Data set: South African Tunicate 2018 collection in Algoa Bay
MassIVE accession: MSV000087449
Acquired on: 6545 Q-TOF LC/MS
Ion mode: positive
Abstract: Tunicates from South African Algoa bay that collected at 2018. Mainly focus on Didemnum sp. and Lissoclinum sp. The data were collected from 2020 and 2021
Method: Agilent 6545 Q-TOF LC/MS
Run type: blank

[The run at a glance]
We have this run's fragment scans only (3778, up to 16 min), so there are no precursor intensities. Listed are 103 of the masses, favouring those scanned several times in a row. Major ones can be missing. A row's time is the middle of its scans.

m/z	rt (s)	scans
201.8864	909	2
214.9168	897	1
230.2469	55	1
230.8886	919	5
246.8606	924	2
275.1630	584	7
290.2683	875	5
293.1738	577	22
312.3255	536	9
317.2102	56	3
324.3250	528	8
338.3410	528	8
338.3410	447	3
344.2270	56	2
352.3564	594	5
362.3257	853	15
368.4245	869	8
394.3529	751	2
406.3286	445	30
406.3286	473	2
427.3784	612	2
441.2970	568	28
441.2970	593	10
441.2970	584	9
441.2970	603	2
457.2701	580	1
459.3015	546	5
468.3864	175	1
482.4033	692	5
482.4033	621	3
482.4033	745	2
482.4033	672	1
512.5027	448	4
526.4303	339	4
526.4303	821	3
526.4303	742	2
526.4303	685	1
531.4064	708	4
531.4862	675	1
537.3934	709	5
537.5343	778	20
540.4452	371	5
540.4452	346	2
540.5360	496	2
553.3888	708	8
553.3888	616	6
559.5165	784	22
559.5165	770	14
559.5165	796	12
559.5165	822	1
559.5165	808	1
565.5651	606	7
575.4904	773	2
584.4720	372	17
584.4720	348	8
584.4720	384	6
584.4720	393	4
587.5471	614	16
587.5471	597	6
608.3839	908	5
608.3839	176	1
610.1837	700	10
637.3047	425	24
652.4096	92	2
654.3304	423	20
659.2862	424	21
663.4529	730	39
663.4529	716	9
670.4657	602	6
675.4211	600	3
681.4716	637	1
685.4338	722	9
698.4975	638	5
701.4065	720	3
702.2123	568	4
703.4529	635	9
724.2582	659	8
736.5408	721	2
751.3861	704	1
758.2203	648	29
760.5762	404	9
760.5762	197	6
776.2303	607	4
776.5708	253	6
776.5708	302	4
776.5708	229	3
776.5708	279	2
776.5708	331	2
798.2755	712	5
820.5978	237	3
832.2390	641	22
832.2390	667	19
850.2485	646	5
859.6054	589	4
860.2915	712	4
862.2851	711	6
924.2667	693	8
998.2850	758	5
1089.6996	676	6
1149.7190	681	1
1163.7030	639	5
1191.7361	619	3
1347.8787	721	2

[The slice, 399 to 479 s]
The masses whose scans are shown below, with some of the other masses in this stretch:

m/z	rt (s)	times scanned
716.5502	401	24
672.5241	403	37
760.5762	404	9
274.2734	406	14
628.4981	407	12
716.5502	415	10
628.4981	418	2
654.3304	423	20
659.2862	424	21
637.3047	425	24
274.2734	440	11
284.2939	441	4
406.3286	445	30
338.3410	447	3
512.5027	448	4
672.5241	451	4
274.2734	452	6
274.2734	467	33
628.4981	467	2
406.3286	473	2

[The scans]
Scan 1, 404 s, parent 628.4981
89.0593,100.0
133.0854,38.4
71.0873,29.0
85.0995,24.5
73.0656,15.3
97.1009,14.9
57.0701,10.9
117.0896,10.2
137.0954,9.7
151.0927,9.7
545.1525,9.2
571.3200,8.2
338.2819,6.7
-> Likely formula C32H66O10 ([M+NH4]+, ion C32H70NO10+). Likely class: Organooxygen compounds.
Assigned peaks:
- 137.0954: C9H13O+
- 133.0854: C6H13O3+
- 97.1009: C7H13+
- 89.0593: C4H9O2+
- 73.0656: C4H9O+
- 57.0701: C4H9+
Possible structures for C32H66O10 [M+NH4]+ (probability):
- CCCCCCCCCCCCCCOCCOCCOCCOCCOCCOCCOCCOCCOCCO (0.50)
- none of these (0.50)

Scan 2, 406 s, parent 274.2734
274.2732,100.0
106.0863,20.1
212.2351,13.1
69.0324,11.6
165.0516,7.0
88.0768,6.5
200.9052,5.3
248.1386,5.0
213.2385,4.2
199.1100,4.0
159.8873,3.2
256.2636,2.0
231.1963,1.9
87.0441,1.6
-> Ion formula C16H36NO2+; adduct and structure open.

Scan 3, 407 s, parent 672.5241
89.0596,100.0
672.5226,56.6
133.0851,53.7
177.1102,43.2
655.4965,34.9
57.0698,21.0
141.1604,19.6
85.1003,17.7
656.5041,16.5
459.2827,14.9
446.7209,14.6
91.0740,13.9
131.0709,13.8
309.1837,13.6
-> Likely formula C34H70O11 ([M+NH4]+, ion C34H74NO11+).
Assigned peaks:
- 672.5226: C34H74NO11+ (precursor)
- 655.4965: C34H71O11+ loss of NH3
- 309.1837: C21H25O2+
- 133.0851: C6H13O3+
- 131.0709: C6H11O3+
- 89.0596: C4H9O2+
- 85.1003: C6H13+
- 57.0698: C4H9+
Possible structures for C34H70O11 [M+NH4]+ (probability):
- CCCCCCCCCCCCCCOCCOCCOCCOCCOCCOCCOCCOCCOCCOCCO (0.17)
- CCCCCCCCOCCOCCOCCOCCOCCOCCOCCOCCOCCOCCOCCCCCC (0.03)
- none of these (0.80)

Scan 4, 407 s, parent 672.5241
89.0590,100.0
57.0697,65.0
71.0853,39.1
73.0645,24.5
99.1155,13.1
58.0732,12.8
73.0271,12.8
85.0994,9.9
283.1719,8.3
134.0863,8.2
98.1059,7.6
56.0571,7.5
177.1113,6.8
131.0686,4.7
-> Likely formula C34H70O11 ([M+NH4]+, ion C34H74NO11+).
Assigned peaks:
- 177.1113: C8H17O4+
- 89.0590: C4H9O2+
- 73.0645: C4H9O+
- 71.0853: C5H11+
- 57.0697: C4H9+
Possible structures for C34H70O11 [M+NH4]+ (probability):
- CCCCCCCCCCCCCCOCCOCCOCCOCCOCCOCCOCCOCCOCCOCCO (0.46)
- CCCCCCCCCCCCOCCOCCOCCOCCOCCOCCOCCOCCOCCOCCOCC (0.09)
- none of these (0.45)

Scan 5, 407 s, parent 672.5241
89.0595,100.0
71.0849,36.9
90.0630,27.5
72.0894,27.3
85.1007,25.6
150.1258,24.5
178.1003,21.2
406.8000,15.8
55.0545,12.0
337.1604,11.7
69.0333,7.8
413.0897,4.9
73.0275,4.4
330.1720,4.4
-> Tentative composition C34H74NO11+.
Assigned peaks:
- 89.0595: C4H9O2+
- 85.1007: C6H13+
- 73.0275: C3H5O2+
- 71.0849: C5H11+
- 69.0333: C4H5O+
- 55.0545: C4H7+
Possible structures for C34H70O11 [M+NH4]+ (probability):
- CCCCCCCCCCCCCCOCCOCCOCCOCCOCCOCCOCCOCCOCCOCCO (0.12)
- CCCCCCCCCCCCCOCCOCCOCCOCCOCCOCCOCCOCCOCCOC(C)CO (0.05)
- CCCCCCCCCCCCCOCCOCCOCCOCCOCCOCCOCCOCCOCCOCCCO (0.04)
- none of these (0.79)

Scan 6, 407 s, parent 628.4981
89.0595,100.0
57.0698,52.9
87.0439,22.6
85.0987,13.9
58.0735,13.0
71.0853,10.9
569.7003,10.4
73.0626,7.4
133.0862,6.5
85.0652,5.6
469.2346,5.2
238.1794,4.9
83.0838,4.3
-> Tentatively CCCCCCCCCCCCCCOCCOCCOCCOCCOCCOCCOCCOCCOCCO or a related isomer (C32H66O10, [M+NH4]+). Likely class: Organooxygen compounds.
Assigned peaks:
- 238.1794: C14H24NO2+
- 133.0862: C6H13O3+
- 89.0595: C4H9O2+
- 87.0439: C4H7O2+
- 85.0652: C5H9O+
- 71.0853: C5H11+
- 57.0698: C4H9+

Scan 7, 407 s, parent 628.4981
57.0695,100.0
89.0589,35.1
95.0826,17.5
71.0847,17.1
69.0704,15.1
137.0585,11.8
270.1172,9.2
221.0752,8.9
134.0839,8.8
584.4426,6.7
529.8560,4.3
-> Likely formula C32H66O10 ([M+NH4]+, ion C32H70NO10+). Likely class: Organooxygen compounds. This scan alone may not settle the call.
Assigned peaks:
- 270.1172: C9H20NO8+
- 89.0589: C4H9O2+
- 71.0847: C5H11+
- 69.0704: C5H9+
- 57.0695: C4H9+
Possible structures for C32H66O10 [M+NH4]+ (probability):
- CCCCCCCCCCCCCCOCCOCCOCCOCCOCCOCCOCCOCCOCCO (0.45)
- none of these (0.55)

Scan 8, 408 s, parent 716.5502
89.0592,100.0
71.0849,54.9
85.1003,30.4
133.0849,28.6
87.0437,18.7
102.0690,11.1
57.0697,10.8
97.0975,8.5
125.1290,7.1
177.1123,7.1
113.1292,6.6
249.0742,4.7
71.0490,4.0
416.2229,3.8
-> Tentatively CCCCCCCCCCCCCCOCCOCCOCCOCCOCCOCCOCCOCCOCCOCCOCCO or a related isomer (C36H74O12, [M+NH4]+).
Assigned peaks:
- 249.0742: C13H13O5+
- 177.1123: C8H17O4+
- 133.0849: C6H13O3+
- 89.0592: C4H9O2+
- 87.0437: C4H7O2+
- 85.1003: C6H13+
- 71.0849: C5H11+
- 71.0490: C4H7O+
- 57.0697: C4H9+

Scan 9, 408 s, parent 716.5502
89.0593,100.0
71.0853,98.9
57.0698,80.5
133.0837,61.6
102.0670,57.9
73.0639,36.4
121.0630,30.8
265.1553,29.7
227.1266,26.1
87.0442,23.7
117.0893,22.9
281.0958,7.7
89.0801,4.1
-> Tentatively CCCCCCCCCCCCCCOCCOCCOCCOCCOCCOCCOCCOCCOCCOCCOCCO or a related isomer (C36H74O12, [M+NH4]+). Likely class: Organooxygen compounds.
Assigned peaks:
- 227.1266: C12H19O4+
- 89.0593: C4H9O2+
- 87.0442: C4H7O2+
- 73.0639: C4H9O+
- 71.0853: C5H11+
- 57.0698: C4H9+

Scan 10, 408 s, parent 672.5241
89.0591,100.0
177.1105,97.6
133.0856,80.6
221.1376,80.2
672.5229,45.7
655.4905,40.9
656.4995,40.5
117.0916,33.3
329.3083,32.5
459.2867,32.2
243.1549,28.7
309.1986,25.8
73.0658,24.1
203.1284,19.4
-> Tentative composition C34H74NO11+.
Assigned peaks:
- 672.5229: C34H74NO11+ (precursor)
- 329.3083: C23H39N+•
- 221.1376: C10H21O5+
- 203.1284: C10H19O4+
- 133.0856: C6H13O3+
- 117.0916: C6H13O2+
- 89.0591: C4H9O2+

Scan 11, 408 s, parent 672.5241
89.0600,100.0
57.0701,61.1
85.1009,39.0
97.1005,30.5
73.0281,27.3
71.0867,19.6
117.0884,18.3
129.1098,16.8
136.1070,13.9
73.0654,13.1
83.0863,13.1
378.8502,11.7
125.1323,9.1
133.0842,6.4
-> Tentatively CCCCCCCCCCCCCCOCCOCCOCCOCCOCCOCCOCCOCCOCCOCCO or a related isomer (C34H70O11, [M+NH4]+). Likely class: Organooxygen compounds.
Assigned peaks:
- 125.1323: C9H17+
- 97.1005: C7H13+
- 89.0600: C4H9O2+
- 85.1009: C6H13+
- 83.0863: C6H11+
- 73.0654: C4H9O+
- 73.0281: C3H5O2+
- 57.0701: C4H9+

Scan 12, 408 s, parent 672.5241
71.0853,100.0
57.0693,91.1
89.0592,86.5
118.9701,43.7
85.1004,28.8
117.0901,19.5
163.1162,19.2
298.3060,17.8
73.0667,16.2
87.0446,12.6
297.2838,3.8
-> Likely formula C34H70O11 ([M+NH4]+, ion C34H74NO11+).
Assigned peaks:
- 117.0901: C6H13O2+
- 89.0592: C4H9O2+
- 87.0446: C4H7O2+
- 85.1004: C6H13+
- 71.0853: C5H11+
- 57.0693: C4H9+
Possible structures for C34H70O11 [M+NH4]+ (probability):
- CCCCCCCCCCCCCCOCCOCCOCCOCCOCCOCCOCCOCCOCCOCCO (0.46)
- CCCCCCCCCCCCOCCOCCOCCOCCOCCOCCOCCOCCOCCOCCOCC (0.09)
- none of these (0.45)

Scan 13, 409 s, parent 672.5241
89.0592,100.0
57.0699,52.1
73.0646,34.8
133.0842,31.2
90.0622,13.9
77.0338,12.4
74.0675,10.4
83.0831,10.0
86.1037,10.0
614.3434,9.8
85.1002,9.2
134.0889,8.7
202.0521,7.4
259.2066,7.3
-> Likely formula C34H70O11 ([M+NH4]+, ion C34H74NO11+). This scan alone may not settle the call.
Assigned peaks:
- 259.2066: C18H27O+
- 89.0592: C4H9O2+
- 85.1002: C6H13+
- 73.0646: C4H9O+
- 57.0699: C4H9+
Possible structures for C34H70O11 [M+NH4]+ (probability):
- CCCCCCCCCCCCCCOCCOCCOCCOCCOCCOCCOCCOCCOCCOCCO (0.33)
- CCCCCCCCCCCCOCCOCCOCCOCCOCCOCCOCCOCCOCCOCCOCC (0.07)
- none of these (0.60)

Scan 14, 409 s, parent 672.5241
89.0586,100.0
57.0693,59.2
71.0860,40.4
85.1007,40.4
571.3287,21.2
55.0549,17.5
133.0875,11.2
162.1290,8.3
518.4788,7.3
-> Likely formula C34H70O11 ([M+NH4]+, ion C34H74NO11+).
Assigned peaks:
- 518.4788: C30H64NO5+ loss of C4H10O6
- 85.1007: C6H13+
- 71.0860: C5H11+
- 57.0693: C4H9+
- 55.0549: C4H7+
Possible structures for C34H70O11 [M+NH4]+ (probability):
- CCCCCCCCCCCCCCOCCOCCOCCOCCOCCOCCOCCOCCOCCOCCO (0.46)
- CCCCCCCCCCCCOCCOCCOCCOCCOCCOCCOCCOCCOCCOCCOCC (0.09)
- none of these (0.45)

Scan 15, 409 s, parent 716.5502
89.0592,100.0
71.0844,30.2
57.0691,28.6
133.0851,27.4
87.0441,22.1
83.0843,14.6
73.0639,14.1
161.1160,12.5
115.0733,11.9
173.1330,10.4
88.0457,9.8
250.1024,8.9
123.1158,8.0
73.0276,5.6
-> Tentatively CCCCCCCCCCCCCCOCCOCCOCCOCCOCCOCCOCCOCCOCCOCCOCCO or a related isomer (C36H74O12, [M+NH4]+). Likely class: Organooxygen compounds.
Assigned peaks:
- 173.1330: C13H17+
- 133.0851: C6H13O3+
- 123.1158: C9H15+
- 89.0592: C4H9O2+
- 87.0441: C4H7O2+
- 73.0639: C4H9O+
- 73.0276: C3H5O2+
- 57.0691: C4H9+

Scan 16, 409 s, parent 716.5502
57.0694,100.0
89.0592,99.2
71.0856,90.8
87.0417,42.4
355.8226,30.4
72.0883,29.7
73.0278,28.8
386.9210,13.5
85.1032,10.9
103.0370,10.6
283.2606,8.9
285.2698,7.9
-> Tentative composition C36H78NO12+.
Assigned peaks:
- 89.0592: C4H9O2+
- 73.0278: C3H5O2+
- 71.0856: C5H11+
- 57.0694: C4H9+
Possible structures for C36H74O12 [M+NH4]+ (probability):
- CCCCCCCCCCCCCCOCCOCCOCCOCCOCCOCCOCCOCCOCCOCCOCCO (0.55)
- none of these (0.45)

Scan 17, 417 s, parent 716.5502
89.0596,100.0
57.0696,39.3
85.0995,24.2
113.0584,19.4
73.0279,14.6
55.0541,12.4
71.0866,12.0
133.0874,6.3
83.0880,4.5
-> Likely formula C36H74O12 ([M+NH4]+, ion C36H78NO12+). Likely class: Organooxygen compounds.
Assigned peaks:
- 89.0596: C4H9O2+
- 73.0279: C3H5O2+
- 57.0696: C4H9+
- 55.0541: C4H7+
Possible structures for C36H74O12 [M+NH4]+ (probability):
- CCCCCCCCCCCCCCOCCOCCOCCOCCOCCOCCOCCOCCOCCOCCOCCO (0.50)
- none of these (0.50)

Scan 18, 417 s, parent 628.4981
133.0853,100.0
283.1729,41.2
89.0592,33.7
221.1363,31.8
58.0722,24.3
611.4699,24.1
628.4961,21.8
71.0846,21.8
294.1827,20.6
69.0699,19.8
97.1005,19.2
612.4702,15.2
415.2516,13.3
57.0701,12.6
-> Likely formula C32H66O10 ([M+NH4]+, ion C32H70NO10+). Likely class: Organooxygen compounds.
Assigned peaks:
- 628.4961: C32H70NO10+ (precursor)
- 612.4702: C31H66NO10+ loss of CH4
- 611.4699: C32H67O10+ loss of NH3
- 415.2516: C18H39O10+
- 294.1827: C17H26O4+•
- 133.0853: C6H13O3+
- 97.1005: C7H13+
- 89.0592: C4H9O2+
- 71.0846: C5H11+
- 69.0699: C5H9+
- 57.0701: C4H9+

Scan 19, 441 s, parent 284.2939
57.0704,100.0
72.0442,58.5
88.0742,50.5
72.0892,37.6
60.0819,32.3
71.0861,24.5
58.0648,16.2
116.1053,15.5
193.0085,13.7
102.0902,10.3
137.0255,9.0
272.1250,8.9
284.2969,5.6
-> Ion formula C18H38NO+; adduct and structure open.
Assigned peaks:
- 284.2969: C18H38NO+ (precursor)
- 72.0442: C3H6NO+
- 71.0861: C5H11+
- 58.0648: C3H8N+
- 57.0704: C4H9+

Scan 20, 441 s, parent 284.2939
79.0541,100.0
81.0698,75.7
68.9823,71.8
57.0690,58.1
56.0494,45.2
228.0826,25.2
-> Ion formula C18H38NO+; adduct and structure open.
Assigned peaks:
- 81.0698: C6H9+
- 79.0541: C6H7+
- 57.0690: C4H9+
- 56.0494: C3H6N+

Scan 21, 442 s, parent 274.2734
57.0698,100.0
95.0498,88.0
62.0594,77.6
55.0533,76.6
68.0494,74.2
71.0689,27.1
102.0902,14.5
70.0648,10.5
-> Likely formula C16H35NO2 ([M+H]+, ion C16H36NO2+).
Assigned peaks:
- 70.0648: C4H8N+
- 68.0494: C4H6N+
- 62.0594: C2H8NO+
- 57.0698: C4H9+
- 55.0533: C4H7+
Possible structures for C16H35NO2 [M+H]+ (probability):
- Lauryldiethanolamine, CCCCCCCCCCCCN(CCO)CCO (0.43)
- none of these (0.57)

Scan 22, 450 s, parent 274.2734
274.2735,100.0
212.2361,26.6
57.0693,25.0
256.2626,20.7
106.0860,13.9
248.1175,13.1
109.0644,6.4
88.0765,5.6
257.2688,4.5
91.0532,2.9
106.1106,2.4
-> Likely formula C16H35NO2 ([M+H]+, ion C16H36NO2+).
Assigned peaks:
- 274.2735: C16H36NO2+ (precursor)
- 256.2626: C16H34NO+ loss of H2O
- 212.2361: C14H30N+ loss of C2H6O2
- 106.0860: C4H12NO2+ loss of C12H24
- 88.0765: C4H10NO+ loss of C12H26O
- 57.0693: C4H9+
Possible structures (probability):
- Lauryldiethanolamine, CCCCCCCCCCCCN(CCO)CCO as [M+H]+ (0.10)
- Palmitic acid, CCCCCCCCCCCCCCCC(=O)O as [M+NH4]+ (0.08)
- none of these (0.82)

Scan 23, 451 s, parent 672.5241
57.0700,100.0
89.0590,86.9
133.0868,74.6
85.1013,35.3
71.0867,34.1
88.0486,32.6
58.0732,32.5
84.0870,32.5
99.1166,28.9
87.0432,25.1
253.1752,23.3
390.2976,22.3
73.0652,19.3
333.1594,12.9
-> Likely formula C34H70O11 ([M+NH4]+, ion C34H74NO11+).
Assigned peaks:
- 133.0868: C6H13O3+
- 99.1166: C7H15+
- 89.0590: C4H9O2+
- 87.0432: C4H7O2+
- 85.1013: C6H13+
- 73.0652: C4H9O+
- 57.0700: C4H9+
Possible structures for C34H70O11 [M+NH4]+ (probability):
- CCCCCCCCCCCCCCOCCOCCOCCOCCOCCOCCOCCOCCOCCOCCO (0.46)
- CCCCCCCCCCOCCOCCOCCOCCOCCOCCOCCOCCOCCOCCOCCCC (0.07)
- CCCCCCCOCCOCCOCCOCCOCCOCCOCCOCCOCCOCCOCCCCCCC (0.06)
- CCCCCCCCOCCOCCOCCOCCOCCOCCOCCOCCOCCOCCOCCCCCC (0.06)
- none of these (0.35)

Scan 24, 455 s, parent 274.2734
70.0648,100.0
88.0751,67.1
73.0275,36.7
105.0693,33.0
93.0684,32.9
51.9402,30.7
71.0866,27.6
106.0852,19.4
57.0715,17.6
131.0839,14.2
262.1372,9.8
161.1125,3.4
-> Likely formula C16H35NO2 ([M+H]+, ion C16H36NO2+).
Assigned peaks:
- 106.0852: C4H12NO2+ loss of C12H24
- 88.0751: C4H10NO+ loss of C12H26O
- 73.0275: C3H5O2+
- 70.0648: C4H8N+
Possible structures (probability):
- Lauryldiethanolamine, CCCCCCCCCCCCN(CCO)CCO as [M+H]+ (0.44)
- Palmitic acid, CCCCCCCCCCCCCCCC(=O)O as [M+NH4]+ (0.11)
- none of these (0.45)

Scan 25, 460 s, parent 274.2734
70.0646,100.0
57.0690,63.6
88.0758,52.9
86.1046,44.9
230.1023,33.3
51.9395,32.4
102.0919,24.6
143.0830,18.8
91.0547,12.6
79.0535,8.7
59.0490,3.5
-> Ion formula C16H36NO2+; adduct and structure open.
Assigned peaks:
- 102.0919: C5H12NO+ loss of C11H24O
- 88.0758: C4H10NO+ loss of C12H26O
- 79.0535: C6H7+
- 70.0646: C4H8N+
- 57.0690: C4H9+
Possible structures (probability):
- Lauryldiethanolamine, CCCCCCCCCCCCN(CCO)CCO as [M+H]+ (0.20)
- 2-[2-ethyldecyl(2-hydroxyethyl)amino]ethanol, CCCCCCCCC(CC)CN(CCO)CCO as [M+H]+ (0.05)
- Palmitic acid, CCCCCCCCCCCCCCCC(=O)O as [M+NH4]+ (0.04)
- none of these (0.71)

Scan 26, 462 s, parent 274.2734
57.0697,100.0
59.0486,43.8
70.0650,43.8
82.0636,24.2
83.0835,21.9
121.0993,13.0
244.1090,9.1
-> Ion formula C16H36NO2+; adduct and structure open.
Assigned peaks:
- 70.0650: C4H8N+
- 59.0486: C3H7O+
- 57.0697: C4H9+

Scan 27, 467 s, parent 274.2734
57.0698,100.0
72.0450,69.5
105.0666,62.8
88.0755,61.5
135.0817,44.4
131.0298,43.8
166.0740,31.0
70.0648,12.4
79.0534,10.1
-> Ion formula C16H36NO2+; adduct and structure open.
Assigned peaks:
- 88.0755: C4H10NO+ loss of C12H26O
- 79.0534: C6H7+
- 72.0450: C3H6NO+
- 70.0648: C4H8N+
- 57.0698: C4H9+

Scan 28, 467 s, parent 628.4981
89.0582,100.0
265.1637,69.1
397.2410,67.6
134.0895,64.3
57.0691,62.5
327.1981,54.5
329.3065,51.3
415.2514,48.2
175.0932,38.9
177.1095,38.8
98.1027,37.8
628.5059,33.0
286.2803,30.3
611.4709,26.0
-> Tentative composition C32H70NO10+.

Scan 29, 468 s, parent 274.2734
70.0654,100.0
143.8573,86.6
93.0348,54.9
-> Ion formula C16H36NO2+; adduct and structure open. This scan alone may not settle the call.

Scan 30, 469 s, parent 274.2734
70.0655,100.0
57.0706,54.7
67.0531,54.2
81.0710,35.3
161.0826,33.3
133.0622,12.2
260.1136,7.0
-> Ion formula C16H36NO2+; adduct and structure open. Likely class: Fatty Acyls.
Assigned peaks:
- 57.0706: C4H9+

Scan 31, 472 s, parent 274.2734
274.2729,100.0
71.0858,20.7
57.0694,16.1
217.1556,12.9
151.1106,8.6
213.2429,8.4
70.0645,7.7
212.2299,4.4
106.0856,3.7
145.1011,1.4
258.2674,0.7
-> Ion formula C16H36NO2+; adduct and structure open.
Assigned peaks:
- 274.2729: C16H36NO2+ (precursor)
- 106.0856: C4H12NO2+ loss of C12H24
- 71.0858: C5H11+
- 70.0645: C4H8N+
- 57.0694: C4H9+
Possible structures (probability):
- Lauryldiethanolamine, CCCCCCCCCCCCN(CCO)CCO as [M+H]+ (0.29)
- Methyl pentadecanoate, CCCCCCCCCCCCCCC(=O)OC as [M+NH4]+ (0.04)
- none of these (0.67)

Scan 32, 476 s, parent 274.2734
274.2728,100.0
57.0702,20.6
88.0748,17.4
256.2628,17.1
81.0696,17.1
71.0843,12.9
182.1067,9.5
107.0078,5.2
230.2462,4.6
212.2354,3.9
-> Likely formula C16H35NO2 ([M+H]+, ion C16H36NO2+).
Assigned peaks:
- 274.2728: C16H36NO2+ (precursor)
- 256.2628: C16H34NO+ loss of H2O
- 88.0748: C4H10NO+ loss of C12H26O
- 81.0696: C6H9+
- 57.0702: C4H9+
Possible structures (probability):
- Lauryldiethanolamine, CCCCCCCCCCCCN(CCO)CCO as [M+H]+ (0.34)
- Palmitic acid, CCCCCCCCCCCCCCCC(=O)O as [M+NH4]+ (0.16)
- none of these (0.50)

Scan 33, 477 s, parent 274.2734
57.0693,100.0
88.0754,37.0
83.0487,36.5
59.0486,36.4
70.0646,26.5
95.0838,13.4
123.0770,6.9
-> Ion formula C16H36NO2+; adduct and structure open.
Assigned peaks:
- 88.0754: C4H10NO+ loss of C12H26O
- 83.0487: C5H7O+
- 70.0646: C4H8N+
- 59.0486: C3H7O+
- 57.0693: C4H9+
Possible structures (probability):
- Lauryldiethanolamine, CCCCCCCCCCCCN(CCO)CCO as [M+H]+ (0.21)
- 2-[2-ethyldecyl(2-hydroxyethyl)amino]ethanol, CCCCCCCCC(CC)CN(CCO)CCO as [M+H]+ (0.05)
- Palmitic acid, CCCCCCCCCCCCCCCC(=O)O as [M+NH4]+ (0.04)
- none of these (0.70)

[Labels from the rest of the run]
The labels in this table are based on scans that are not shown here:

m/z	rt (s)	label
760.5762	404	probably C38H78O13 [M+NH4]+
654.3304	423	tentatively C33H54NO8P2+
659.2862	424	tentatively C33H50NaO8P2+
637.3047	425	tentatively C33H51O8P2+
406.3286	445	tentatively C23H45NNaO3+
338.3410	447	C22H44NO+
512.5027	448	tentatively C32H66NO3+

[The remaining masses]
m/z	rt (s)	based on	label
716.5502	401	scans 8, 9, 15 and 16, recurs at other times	tentatively CCCCCCCCCCCCCCOCCOCCOCCOCCOCCOCCOCCOCCOCCOCCOCCO or an isomer, C36H74O12 [M+NH4]+, usually a lab contaminant (perhaps background, or a peak's tail)
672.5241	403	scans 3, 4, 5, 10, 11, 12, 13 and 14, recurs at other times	tentatively CCCCCCCCCCCCCCOCCOCCOCCOCCOCCOCCOCCOCCOCCOCCO or an isomer, C34H70O11 [M+NH4]+, usually a lab contaminant (perhaps background, or a peak's tail)
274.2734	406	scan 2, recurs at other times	probably C16H36NO2+ (perhaps background, or a peak's tail)
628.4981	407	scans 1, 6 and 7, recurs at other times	tentatively CCCCCCCCCCCCCCOCCOCCOCCOCCOCCOCCOCCOCCOCCO or an isomer, C32H66O10 [M+NH4]+, usually a lab contaminant (perhaps background, or a peak's tail)
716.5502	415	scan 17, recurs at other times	probably C36H74O12 [M+NH4]+ (perhaps background, or a peak's tail)
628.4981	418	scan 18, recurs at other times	probably C32H66O10 [M+NH4]+ (perhaps background, or a peak's tail)
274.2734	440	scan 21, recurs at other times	probably C16H35NO2 [M+H]+ (perhaps background, or a peak's tail)
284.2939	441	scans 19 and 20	C18H38NO+
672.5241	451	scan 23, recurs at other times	probably C34H70O11 [M+NH4]+ (perhaps background, or a peak's tail)
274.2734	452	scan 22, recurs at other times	probably C16H35NO2 [M+H]+ (perhaps background, or a peak's tail)
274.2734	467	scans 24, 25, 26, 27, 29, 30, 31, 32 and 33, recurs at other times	probably C16H35NO2 [M+H]+ (perhaps background, or a peak's tail)
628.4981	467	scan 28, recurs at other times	tentatively C32H70NO10+ (perhaps background, or a peak's tail)
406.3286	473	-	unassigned